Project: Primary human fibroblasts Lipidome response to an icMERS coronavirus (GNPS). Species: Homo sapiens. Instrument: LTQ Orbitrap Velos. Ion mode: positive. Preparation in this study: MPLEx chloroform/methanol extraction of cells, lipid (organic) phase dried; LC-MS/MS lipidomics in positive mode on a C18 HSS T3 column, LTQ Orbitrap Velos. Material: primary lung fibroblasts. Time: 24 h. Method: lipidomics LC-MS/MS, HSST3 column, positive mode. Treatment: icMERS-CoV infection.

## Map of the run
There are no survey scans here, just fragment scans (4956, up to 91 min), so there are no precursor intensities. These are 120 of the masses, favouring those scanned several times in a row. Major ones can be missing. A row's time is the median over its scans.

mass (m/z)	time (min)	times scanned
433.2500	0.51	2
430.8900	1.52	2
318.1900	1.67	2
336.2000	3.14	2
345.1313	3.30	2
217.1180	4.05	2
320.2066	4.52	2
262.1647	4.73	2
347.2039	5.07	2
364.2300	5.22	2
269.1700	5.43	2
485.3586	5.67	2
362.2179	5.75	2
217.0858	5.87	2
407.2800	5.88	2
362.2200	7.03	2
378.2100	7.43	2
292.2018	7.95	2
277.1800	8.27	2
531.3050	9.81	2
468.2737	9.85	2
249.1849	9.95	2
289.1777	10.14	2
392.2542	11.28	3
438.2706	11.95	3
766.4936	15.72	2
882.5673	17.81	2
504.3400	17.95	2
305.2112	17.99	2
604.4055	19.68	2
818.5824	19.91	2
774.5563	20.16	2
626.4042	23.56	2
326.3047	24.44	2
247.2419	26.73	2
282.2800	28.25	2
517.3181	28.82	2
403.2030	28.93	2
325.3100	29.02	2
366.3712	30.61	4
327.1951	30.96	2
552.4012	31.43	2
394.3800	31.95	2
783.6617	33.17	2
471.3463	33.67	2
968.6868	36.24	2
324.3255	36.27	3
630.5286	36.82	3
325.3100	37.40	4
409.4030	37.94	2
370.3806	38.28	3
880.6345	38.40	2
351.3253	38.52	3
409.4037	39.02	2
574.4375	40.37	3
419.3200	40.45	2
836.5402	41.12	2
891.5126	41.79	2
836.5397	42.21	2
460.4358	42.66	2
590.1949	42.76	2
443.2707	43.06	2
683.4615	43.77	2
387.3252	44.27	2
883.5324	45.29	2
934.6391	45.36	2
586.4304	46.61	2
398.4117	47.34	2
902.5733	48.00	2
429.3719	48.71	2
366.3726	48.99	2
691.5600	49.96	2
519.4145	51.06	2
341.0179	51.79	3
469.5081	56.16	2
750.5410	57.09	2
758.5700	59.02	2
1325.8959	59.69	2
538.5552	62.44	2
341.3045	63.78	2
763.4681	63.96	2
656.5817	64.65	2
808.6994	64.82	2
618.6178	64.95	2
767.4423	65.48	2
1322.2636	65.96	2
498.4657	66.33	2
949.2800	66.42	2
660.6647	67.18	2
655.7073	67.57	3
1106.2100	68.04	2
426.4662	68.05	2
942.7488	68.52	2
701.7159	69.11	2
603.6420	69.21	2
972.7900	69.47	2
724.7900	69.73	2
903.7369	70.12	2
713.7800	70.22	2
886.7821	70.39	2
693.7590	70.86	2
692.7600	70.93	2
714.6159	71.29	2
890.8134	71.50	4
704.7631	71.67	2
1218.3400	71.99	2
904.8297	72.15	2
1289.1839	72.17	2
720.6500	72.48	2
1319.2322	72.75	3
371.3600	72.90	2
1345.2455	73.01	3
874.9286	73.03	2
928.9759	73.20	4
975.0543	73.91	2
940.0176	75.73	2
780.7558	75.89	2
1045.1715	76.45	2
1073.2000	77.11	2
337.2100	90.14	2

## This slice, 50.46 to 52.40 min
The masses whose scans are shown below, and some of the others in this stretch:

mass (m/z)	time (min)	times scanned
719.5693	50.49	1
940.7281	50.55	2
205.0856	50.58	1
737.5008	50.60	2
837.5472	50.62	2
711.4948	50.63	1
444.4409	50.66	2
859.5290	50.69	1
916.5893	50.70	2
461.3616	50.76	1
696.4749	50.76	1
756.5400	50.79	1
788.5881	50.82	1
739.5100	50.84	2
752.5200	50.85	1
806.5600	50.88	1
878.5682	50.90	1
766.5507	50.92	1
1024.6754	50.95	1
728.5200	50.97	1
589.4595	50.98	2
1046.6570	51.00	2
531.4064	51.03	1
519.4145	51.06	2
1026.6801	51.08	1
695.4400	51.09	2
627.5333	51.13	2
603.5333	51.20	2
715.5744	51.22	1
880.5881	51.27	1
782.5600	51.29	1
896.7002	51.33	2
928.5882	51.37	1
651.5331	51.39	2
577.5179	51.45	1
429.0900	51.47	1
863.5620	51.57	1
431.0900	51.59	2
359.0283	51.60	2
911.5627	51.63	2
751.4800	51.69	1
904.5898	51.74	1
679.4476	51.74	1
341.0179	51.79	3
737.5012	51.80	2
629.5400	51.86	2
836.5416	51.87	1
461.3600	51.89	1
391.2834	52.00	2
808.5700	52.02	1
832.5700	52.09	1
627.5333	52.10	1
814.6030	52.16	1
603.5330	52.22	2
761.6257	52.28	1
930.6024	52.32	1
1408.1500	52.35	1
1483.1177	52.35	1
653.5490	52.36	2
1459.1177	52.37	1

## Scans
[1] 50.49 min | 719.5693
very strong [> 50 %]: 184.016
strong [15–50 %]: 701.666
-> C39H80N2O7P+; most likely C39H79N2O7P as [M+H]+. No structure assigned. This scan alone may not settle the call. (p = 0.73).
Annotated peaks:
184.016 = C7H7NO3P+

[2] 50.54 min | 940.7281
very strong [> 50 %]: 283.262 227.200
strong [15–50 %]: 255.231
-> [M+NH4]+ of C50H98O14; a weak lead is CCCCCCCCCCCCCCCC(=O)OCCOCCOCCOCCOCCOCCOCCOCCOCCOCCOCCOC(=O)CCCCCCCCCCC or something close to it. (p = 0.52).
Structure candidates for C50H98O14 [M+NH4]+, most likely first:
CCCCCCCCCCCCCCCC(=O)OCCOCCOCCOCCOCCOCCOCCOCCOCCOCCOCCOC(=O)CCCCCCCCCCC, p=37%
none of these, p=63%
Annotated peaks:
283.262 = C18H35O2+
255.231 = C16H31O2+
227.200 = C14H27O2+

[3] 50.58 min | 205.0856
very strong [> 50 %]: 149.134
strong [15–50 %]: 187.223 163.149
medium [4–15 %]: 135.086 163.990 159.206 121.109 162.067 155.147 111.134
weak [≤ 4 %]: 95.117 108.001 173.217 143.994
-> Composition C12H13O3+; not identified further. This scan alone may not settle the call. Much of the strong signal is not assigned to this ion.

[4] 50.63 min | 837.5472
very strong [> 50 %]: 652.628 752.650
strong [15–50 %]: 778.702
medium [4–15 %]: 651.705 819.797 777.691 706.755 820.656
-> Tentative composition C46H79NO10P+. The selected precursor is its M+1 isotope peak.

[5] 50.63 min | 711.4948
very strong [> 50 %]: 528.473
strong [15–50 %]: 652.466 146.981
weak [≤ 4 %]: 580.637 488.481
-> Tentative composition C38H73NaO8P+. Another ion of the same compound would help confirm this. (p = 0.61).
Annotated peaks:
146.981 = C2H5NaO4P+

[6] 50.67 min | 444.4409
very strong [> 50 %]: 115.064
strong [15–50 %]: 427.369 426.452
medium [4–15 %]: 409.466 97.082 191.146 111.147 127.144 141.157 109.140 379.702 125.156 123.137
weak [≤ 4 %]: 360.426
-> Tentative composition C27H58NO3+. This scan alone may not settle the call.

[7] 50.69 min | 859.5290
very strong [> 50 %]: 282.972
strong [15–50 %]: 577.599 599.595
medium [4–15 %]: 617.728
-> Tentative composition C43H81NaO13P+. This scan alone may not settle the call.

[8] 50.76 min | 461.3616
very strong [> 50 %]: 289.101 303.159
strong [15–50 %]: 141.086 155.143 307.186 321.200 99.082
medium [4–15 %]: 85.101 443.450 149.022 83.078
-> Composition C29H49O4+; not identified further. This scan alone may not settle the call. Much of the strong signal is not assigned to this ion.

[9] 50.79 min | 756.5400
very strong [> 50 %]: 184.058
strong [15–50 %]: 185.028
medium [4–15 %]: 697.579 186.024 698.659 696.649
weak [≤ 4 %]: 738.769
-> Tentative formulas, best first: C45H74NO8+ 0.34. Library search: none.

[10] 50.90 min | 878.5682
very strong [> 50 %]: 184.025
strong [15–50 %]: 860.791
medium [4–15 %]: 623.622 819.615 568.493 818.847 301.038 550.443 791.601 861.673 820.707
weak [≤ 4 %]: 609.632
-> Tentatively the lipid PC 44:12 (C52H80NO8P, [M+H]+). (p = 0.60).
Annotated peaks:
568.493 = C34H66NO5+
184.025 = C7H6NO5+

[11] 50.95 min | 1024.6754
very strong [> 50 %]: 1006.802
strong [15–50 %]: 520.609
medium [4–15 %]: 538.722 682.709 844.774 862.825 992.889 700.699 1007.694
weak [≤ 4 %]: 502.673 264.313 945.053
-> Composition C52H98NO18+; not identified further. Another ion of the same compound would help confirm this. Much of the strong signal is not assigned to this ion.

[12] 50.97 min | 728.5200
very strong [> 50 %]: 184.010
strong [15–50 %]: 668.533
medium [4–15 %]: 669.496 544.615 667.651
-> Tentative composition C40H75NO8P+. This scan alone may not settle the call.

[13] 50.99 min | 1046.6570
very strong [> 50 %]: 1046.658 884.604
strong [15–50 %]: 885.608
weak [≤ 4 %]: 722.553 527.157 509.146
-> [M+Na]+ of C52H97NO18; a weak lead is iGb3Cer d18:1/16:0, CCCCCCCCCCCCCC=CC(O)C(COC1OC(CO)C(OC2OC(CO)C(O)C(OC3OC(CO)C(O)C(O)C3O)C2O)C(O)C1O)NC(=O)CCCCCCCCCCCCCCC or something close to it. (p = 0.53).
Structure candidates for C52H97NO18 [M+Na]+, most likely first:
iGb3Cer d18:1/16:0, CCCCCCCCCCCCCC=CC(O)C(COC1OC(CO)C(OC2OC(CO)C(O)C(OC3OC(CO)C(O)C(O)C3O)C2O)C(O)C1O)NC(=O)CCCCCCCCCCCCCCC, p=7%
CCCCCCCCCCCCCC=CC(O)C(COC1OC(CO)C(OC2OC(CO)C(OC3OC(CO)C(O)C(O)C3O)C(O)C2O)C(O)C1O)NC(=O)CCCCCCCCCCCCCCC, p=7%
CCCCCCCCCCCCC=CC(O)C(COC1OC(CO)C(OC2OC(CO)C(OC3OC(CO)C(O)C(O)C3O)C(O)C2O)C(O)C1O)NC(=O)CCCCCCCCCCCCCCCC, p=4%
CCCCCCCCCCCCCCC=CC(O)C(COC1OC(CO)C(OC2OC(CO)C(OC3OC(CO)C(O)C(O)C3O)C(O)C2O)C(O)C1O)NC(=O)CCCCCCCCCCCCCC, p=3%
none of these, p=79%
Annotated peaks:
1046.658 = C52H97NNaO18+ (precursor)
884.604 = C46H87NNaO13+ (loss of C6H10O5)
722.553 = C40H77NNaO8+

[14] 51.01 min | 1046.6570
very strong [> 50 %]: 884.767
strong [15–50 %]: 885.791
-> Composition C52H97NNaO18+; not identified further. This scan alone may not settle the call.

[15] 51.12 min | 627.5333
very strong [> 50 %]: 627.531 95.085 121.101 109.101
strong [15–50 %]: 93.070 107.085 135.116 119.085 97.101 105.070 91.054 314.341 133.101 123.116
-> C41H71O4+; most likely C41H72O5 as [M+H-H2O]+. No structure assigned. (p = 0.98).
Annotated peaks:
627.531 = C41H71O4+ (precursor)
135.116 = C10H15+
133.101 = C10H13+
123.116 = C9H15+
121.101 = C9H13+
119.085 = C9H11+
109.101 = C8H13+
107.085 = C8H11+
105.070 = C8H9+
97.101 = C7H13+
95.085 = C7H11+
93.070 = C7H9+
91.054 = C7H7+

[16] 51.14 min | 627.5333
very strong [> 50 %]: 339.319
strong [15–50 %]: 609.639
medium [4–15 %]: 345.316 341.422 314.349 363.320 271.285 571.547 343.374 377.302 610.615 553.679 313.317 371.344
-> Tentative composition C41H71O4+. Much of the strong signal is not assigned to this ion.

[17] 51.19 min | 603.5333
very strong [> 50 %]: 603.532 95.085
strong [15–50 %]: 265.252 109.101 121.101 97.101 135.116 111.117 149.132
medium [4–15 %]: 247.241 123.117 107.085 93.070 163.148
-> C39H71O4+; most likely C39H72O5 as [M+H-H2O]+. No structure assigned. (p = 0.96).
Annotated peaks:
603.532 = C39H71O4+ (precursor)
265.252 = C18H33O+
247.241 = C18H31+
163.148 = C12H19+
149.132 = C11H17+
135.116 = C10H15+
123.117 = C9H15+
121.101 = C9H13+
111.117 = C8H15+
109.101 = C8H13+
107.085 = C8H11+
97.101 = C7H13+
95.085 = C7H11+
93.070 = C7H9+

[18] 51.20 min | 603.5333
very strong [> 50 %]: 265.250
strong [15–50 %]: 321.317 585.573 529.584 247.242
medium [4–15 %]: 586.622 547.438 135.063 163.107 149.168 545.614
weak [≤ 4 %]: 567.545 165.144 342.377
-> Tentative composition C39H71O4+.

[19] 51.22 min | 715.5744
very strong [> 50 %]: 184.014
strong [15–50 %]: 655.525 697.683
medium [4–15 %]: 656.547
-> Tentative formulas, best first: C40H80N2O6P+ 0.09. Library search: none.

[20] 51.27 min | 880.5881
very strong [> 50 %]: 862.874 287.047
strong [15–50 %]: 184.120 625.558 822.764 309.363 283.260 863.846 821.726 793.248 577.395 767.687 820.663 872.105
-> Tentative composition C45H87NO13P+. Much of the strong signal is not assigned to this ion.

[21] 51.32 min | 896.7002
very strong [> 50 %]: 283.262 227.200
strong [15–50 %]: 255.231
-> [M+NH4]+ of C48H94O13; a weak lead is CCCCCCCCCCCCCCCC(=O)OCCOCCOCCOCCOCCOCCOCCOCCOCCOCCOC(=O)CCCCCCCCCCC or something close to it. (p = 0.51).
Structure candidates for C48H94O13 [M+NH4]+, most likely first:
CCCCCCCCCCCCCCCC(=O)OCCOCCOCCOCCOCCOCCOCCOCCOCCOCCOC(=O)CCCCCCCCCCC, p=35%
none of these, p=65%
Annotated peaks:
283.262 = C18H35O2+
255.231 = C16H31O2+
227.200 = C14H27O2+

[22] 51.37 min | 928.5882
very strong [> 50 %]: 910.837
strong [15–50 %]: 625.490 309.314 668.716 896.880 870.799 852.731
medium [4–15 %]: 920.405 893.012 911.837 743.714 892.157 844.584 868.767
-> Tentative composition C49H87NO13P+. Much of the strong signal is not assigned to this ion.

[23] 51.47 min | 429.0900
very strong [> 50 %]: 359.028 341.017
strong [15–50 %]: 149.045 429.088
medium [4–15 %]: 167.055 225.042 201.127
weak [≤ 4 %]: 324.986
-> Reads as siloxane background ion. (p = 0.95)

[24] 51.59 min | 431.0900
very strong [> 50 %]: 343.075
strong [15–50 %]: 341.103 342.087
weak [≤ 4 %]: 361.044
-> Tentative formulas, best first: C20H19N2O7S+ 0.17. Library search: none.

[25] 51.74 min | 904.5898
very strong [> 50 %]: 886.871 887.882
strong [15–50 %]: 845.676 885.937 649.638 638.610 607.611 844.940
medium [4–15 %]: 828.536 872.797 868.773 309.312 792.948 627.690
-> Tentative composition C47H87NO13P+. Much of the strong signal is not assigned to this ion.

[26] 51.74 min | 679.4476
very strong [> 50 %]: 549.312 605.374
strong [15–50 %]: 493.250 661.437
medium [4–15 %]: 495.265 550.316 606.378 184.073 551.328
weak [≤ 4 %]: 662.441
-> Mass differences fit H2O to 661.437. Tentative formulas, best first: C44H59N2O4+ 0.12. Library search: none.

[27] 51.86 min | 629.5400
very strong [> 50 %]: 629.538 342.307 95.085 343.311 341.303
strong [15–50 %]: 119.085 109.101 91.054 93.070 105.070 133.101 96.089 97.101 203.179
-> Tentative composition C41H71O4+. The selected precursor is its M+2 isotope peak. (p = 0.54)

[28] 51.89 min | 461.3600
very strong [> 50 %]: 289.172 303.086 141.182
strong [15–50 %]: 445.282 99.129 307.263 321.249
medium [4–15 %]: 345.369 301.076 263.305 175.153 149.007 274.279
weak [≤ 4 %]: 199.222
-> Tentative composition C29H49O4+. This scan alone may not settle the call. Much of the strong signal is not assigned to this ion.

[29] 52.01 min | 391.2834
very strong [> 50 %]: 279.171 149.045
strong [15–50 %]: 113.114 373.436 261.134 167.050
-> Reads as siloxane background ion. (p = 0.95)

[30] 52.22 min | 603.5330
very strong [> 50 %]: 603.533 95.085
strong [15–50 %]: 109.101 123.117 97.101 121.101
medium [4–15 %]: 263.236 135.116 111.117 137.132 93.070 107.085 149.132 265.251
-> C39H71O4+; most likely C39H72O5 as [M+H-H2O]+. No structure assigned. (p = 0.92).
Annotated peaks:
603.533 = C39H71O4+ (precursor)
265.251 = C18H33O+
263.236 = C18H31O+
149.132 = C11H17+
137.132 = C10H17+
135.116 = C10H15+
123.117 = C9H15+
121.101 = C9H13+
111.117 = C8H15+
109.101 = C8H13+
107.085 = C8H11+
97.101 = C7H13+
95.085 = C7H11+
93.070 = C7H9+

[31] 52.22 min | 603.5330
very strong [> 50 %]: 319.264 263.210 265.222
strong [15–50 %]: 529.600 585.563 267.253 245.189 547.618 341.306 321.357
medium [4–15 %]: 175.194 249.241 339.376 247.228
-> Tentative composition C39H71O4+.

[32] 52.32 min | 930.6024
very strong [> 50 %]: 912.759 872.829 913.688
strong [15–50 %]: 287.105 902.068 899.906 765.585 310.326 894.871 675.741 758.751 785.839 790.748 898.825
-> Tentative composition C49H89NO13P+. Another ion of the same compound would help confirm this. Much of the strong signal is not assigned to this ion.

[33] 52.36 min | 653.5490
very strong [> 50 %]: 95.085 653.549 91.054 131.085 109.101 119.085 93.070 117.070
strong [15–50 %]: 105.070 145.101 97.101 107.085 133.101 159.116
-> Composition C43H73O4+; not identified further. (p = 0.98).
Annotated peaks:
653.549 = C43H73O4+ (precursor)
159.116 = C12H15+
145.101 = C11H13+
133.101 = C10H13+
131.085 = C10H11+
119.085 = C9H11+
117.070 = C9H9+
109.101 = C8H13+
107.085 = C8H11+
105.070 = C8H9+
97.101 = C7H13+
95.085 = C7H11+
93.070 = C7H9+
91.054 = C7H7+

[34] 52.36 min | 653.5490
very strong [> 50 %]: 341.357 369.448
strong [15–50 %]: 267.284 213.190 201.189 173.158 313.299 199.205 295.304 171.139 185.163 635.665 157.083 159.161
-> Composition C43H73O4+; not identified further. This scan alone may not settle the call.

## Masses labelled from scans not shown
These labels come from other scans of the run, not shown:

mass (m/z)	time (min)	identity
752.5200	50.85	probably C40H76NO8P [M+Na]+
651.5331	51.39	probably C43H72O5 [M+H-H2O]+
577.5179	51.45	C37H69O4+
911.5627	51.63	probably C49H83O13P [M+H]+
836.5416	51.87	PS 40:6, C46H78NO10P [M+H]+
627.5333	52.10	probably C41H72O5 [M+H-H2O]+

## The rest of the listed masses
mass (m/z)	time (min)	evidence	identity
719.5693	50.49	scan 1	probably C39H79N2O7P [M+H]+
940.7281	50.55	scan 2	tentatively CCCCCCCCCCCCCCCC(=O)OCCOCCOCCOCCOCCOCCOCCOCCOCCOCCOCCOC(=O)CCCCCCCCCCC or an isomer, C50H98O14 [M+NH4]+, usually a lab contaminant
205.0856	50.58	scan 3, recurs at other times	probably C12H13O3+ (the spectrum may be mixed) (perhaps background, or a peak's tail)
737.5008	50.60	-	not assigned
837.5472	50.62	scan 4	perhaps an isotope peak of C46H79NO10P+
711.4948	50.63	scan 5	tentatively C38H73NaO8P+
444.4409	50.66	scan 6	tentatively C27H58NO3+
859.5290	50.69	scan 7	tentatively C43H81NaO13P+
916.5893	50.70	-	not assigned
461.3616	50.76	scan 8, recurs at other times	probably C29H49O4+ (the spectrum may be mixed) (perhaps background, or a peak's tail)
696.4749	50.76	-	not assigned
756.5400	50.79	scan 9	not assigned
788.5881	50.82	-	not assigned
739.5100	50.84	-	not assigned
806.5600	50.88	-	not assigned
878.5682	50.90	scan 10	tentatively PC 44:12, C52H80NO8P [M+H]+
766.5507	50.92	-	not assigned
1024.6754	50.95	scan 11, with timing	probably [M+H]+ of the molecule that gives 1046.6570 (tentatively iGb3Cer d18:1/16:0 or an isomer)
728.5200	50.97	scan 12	tentatively C40H75NO8P+
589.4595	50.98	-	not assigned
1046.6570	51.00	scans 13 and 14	tentatively iGb3Cer d18:1/16:0 or an isomer, C52H97NO18 [M+Na]+
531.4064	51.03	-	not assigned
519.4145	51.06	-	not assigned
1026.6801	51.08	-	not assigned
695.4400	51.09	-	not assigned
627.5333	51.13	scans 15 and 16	probably C41H72O5 [M+H-H2O]+
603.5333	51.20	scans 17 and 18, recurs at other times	probably C39H72O5 [M+H-H2O]+ (perhaps background, or a peak's tail)
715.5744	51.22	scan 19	not assigned
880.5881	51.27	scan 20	tentatively C45H87NO13P+ (the spectrum may be mixed)
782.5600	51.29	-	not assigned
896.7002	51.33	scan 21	tentatively CCCCCCCCCCCCCCCC(=O)OCCOCCOCCOCCOCCOCCOCCOCCOCCOCCOC(=O)CCCCCCCCCCC or an isomer, C48H94O13 [M+NH4]+, usually a lab contaminant
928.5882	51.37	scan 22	tentatively C49H87NO13P+ (the spectrum may be mixed)
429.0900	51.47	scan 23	probably a siloxane background ion
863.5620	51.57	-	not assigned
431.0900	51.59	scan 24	not assigned
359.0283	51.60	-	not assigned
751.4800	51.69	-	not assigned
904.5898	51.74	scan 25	tentatively C47H87NO13P+ (the spectrum may be mixed)
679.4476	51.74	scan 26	not assigned
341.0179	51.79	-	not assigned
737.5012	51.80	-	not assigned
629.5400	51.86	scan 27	perhaps an isotope peak of C41H71O4+
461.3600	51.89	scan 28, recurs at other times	tentatively C29H49O4+ (the spectrum may be mixed) (perhaps background, or a peak's tail)
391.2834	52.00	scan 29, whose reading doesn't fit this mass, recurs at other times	not assigned (perhaps background, or a peak's tail)
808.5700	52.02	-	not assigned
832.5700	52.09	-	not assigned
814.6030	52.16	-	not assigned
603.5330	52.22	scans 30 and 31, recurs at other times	probably C39H72O5 [M+H-H2O]+ (perhaps background, or a peak's tail)
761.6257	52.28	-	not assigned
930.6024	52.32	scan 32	tentatively C49H89NO13P+ (the spectrum may be mixed)
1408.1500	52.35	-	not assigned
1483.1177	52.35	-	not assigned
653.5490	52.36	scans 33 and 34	C43H73O4+
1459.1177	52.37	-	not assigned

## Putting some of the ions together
- At 51.00 min, 2 masses probably come from one molecule, tentatively iGb3Cer d18:1/16:0 or an isomer (C52H97NO18): 1046.6570 [M+Na]+ and 1024.6754 [M+H]+.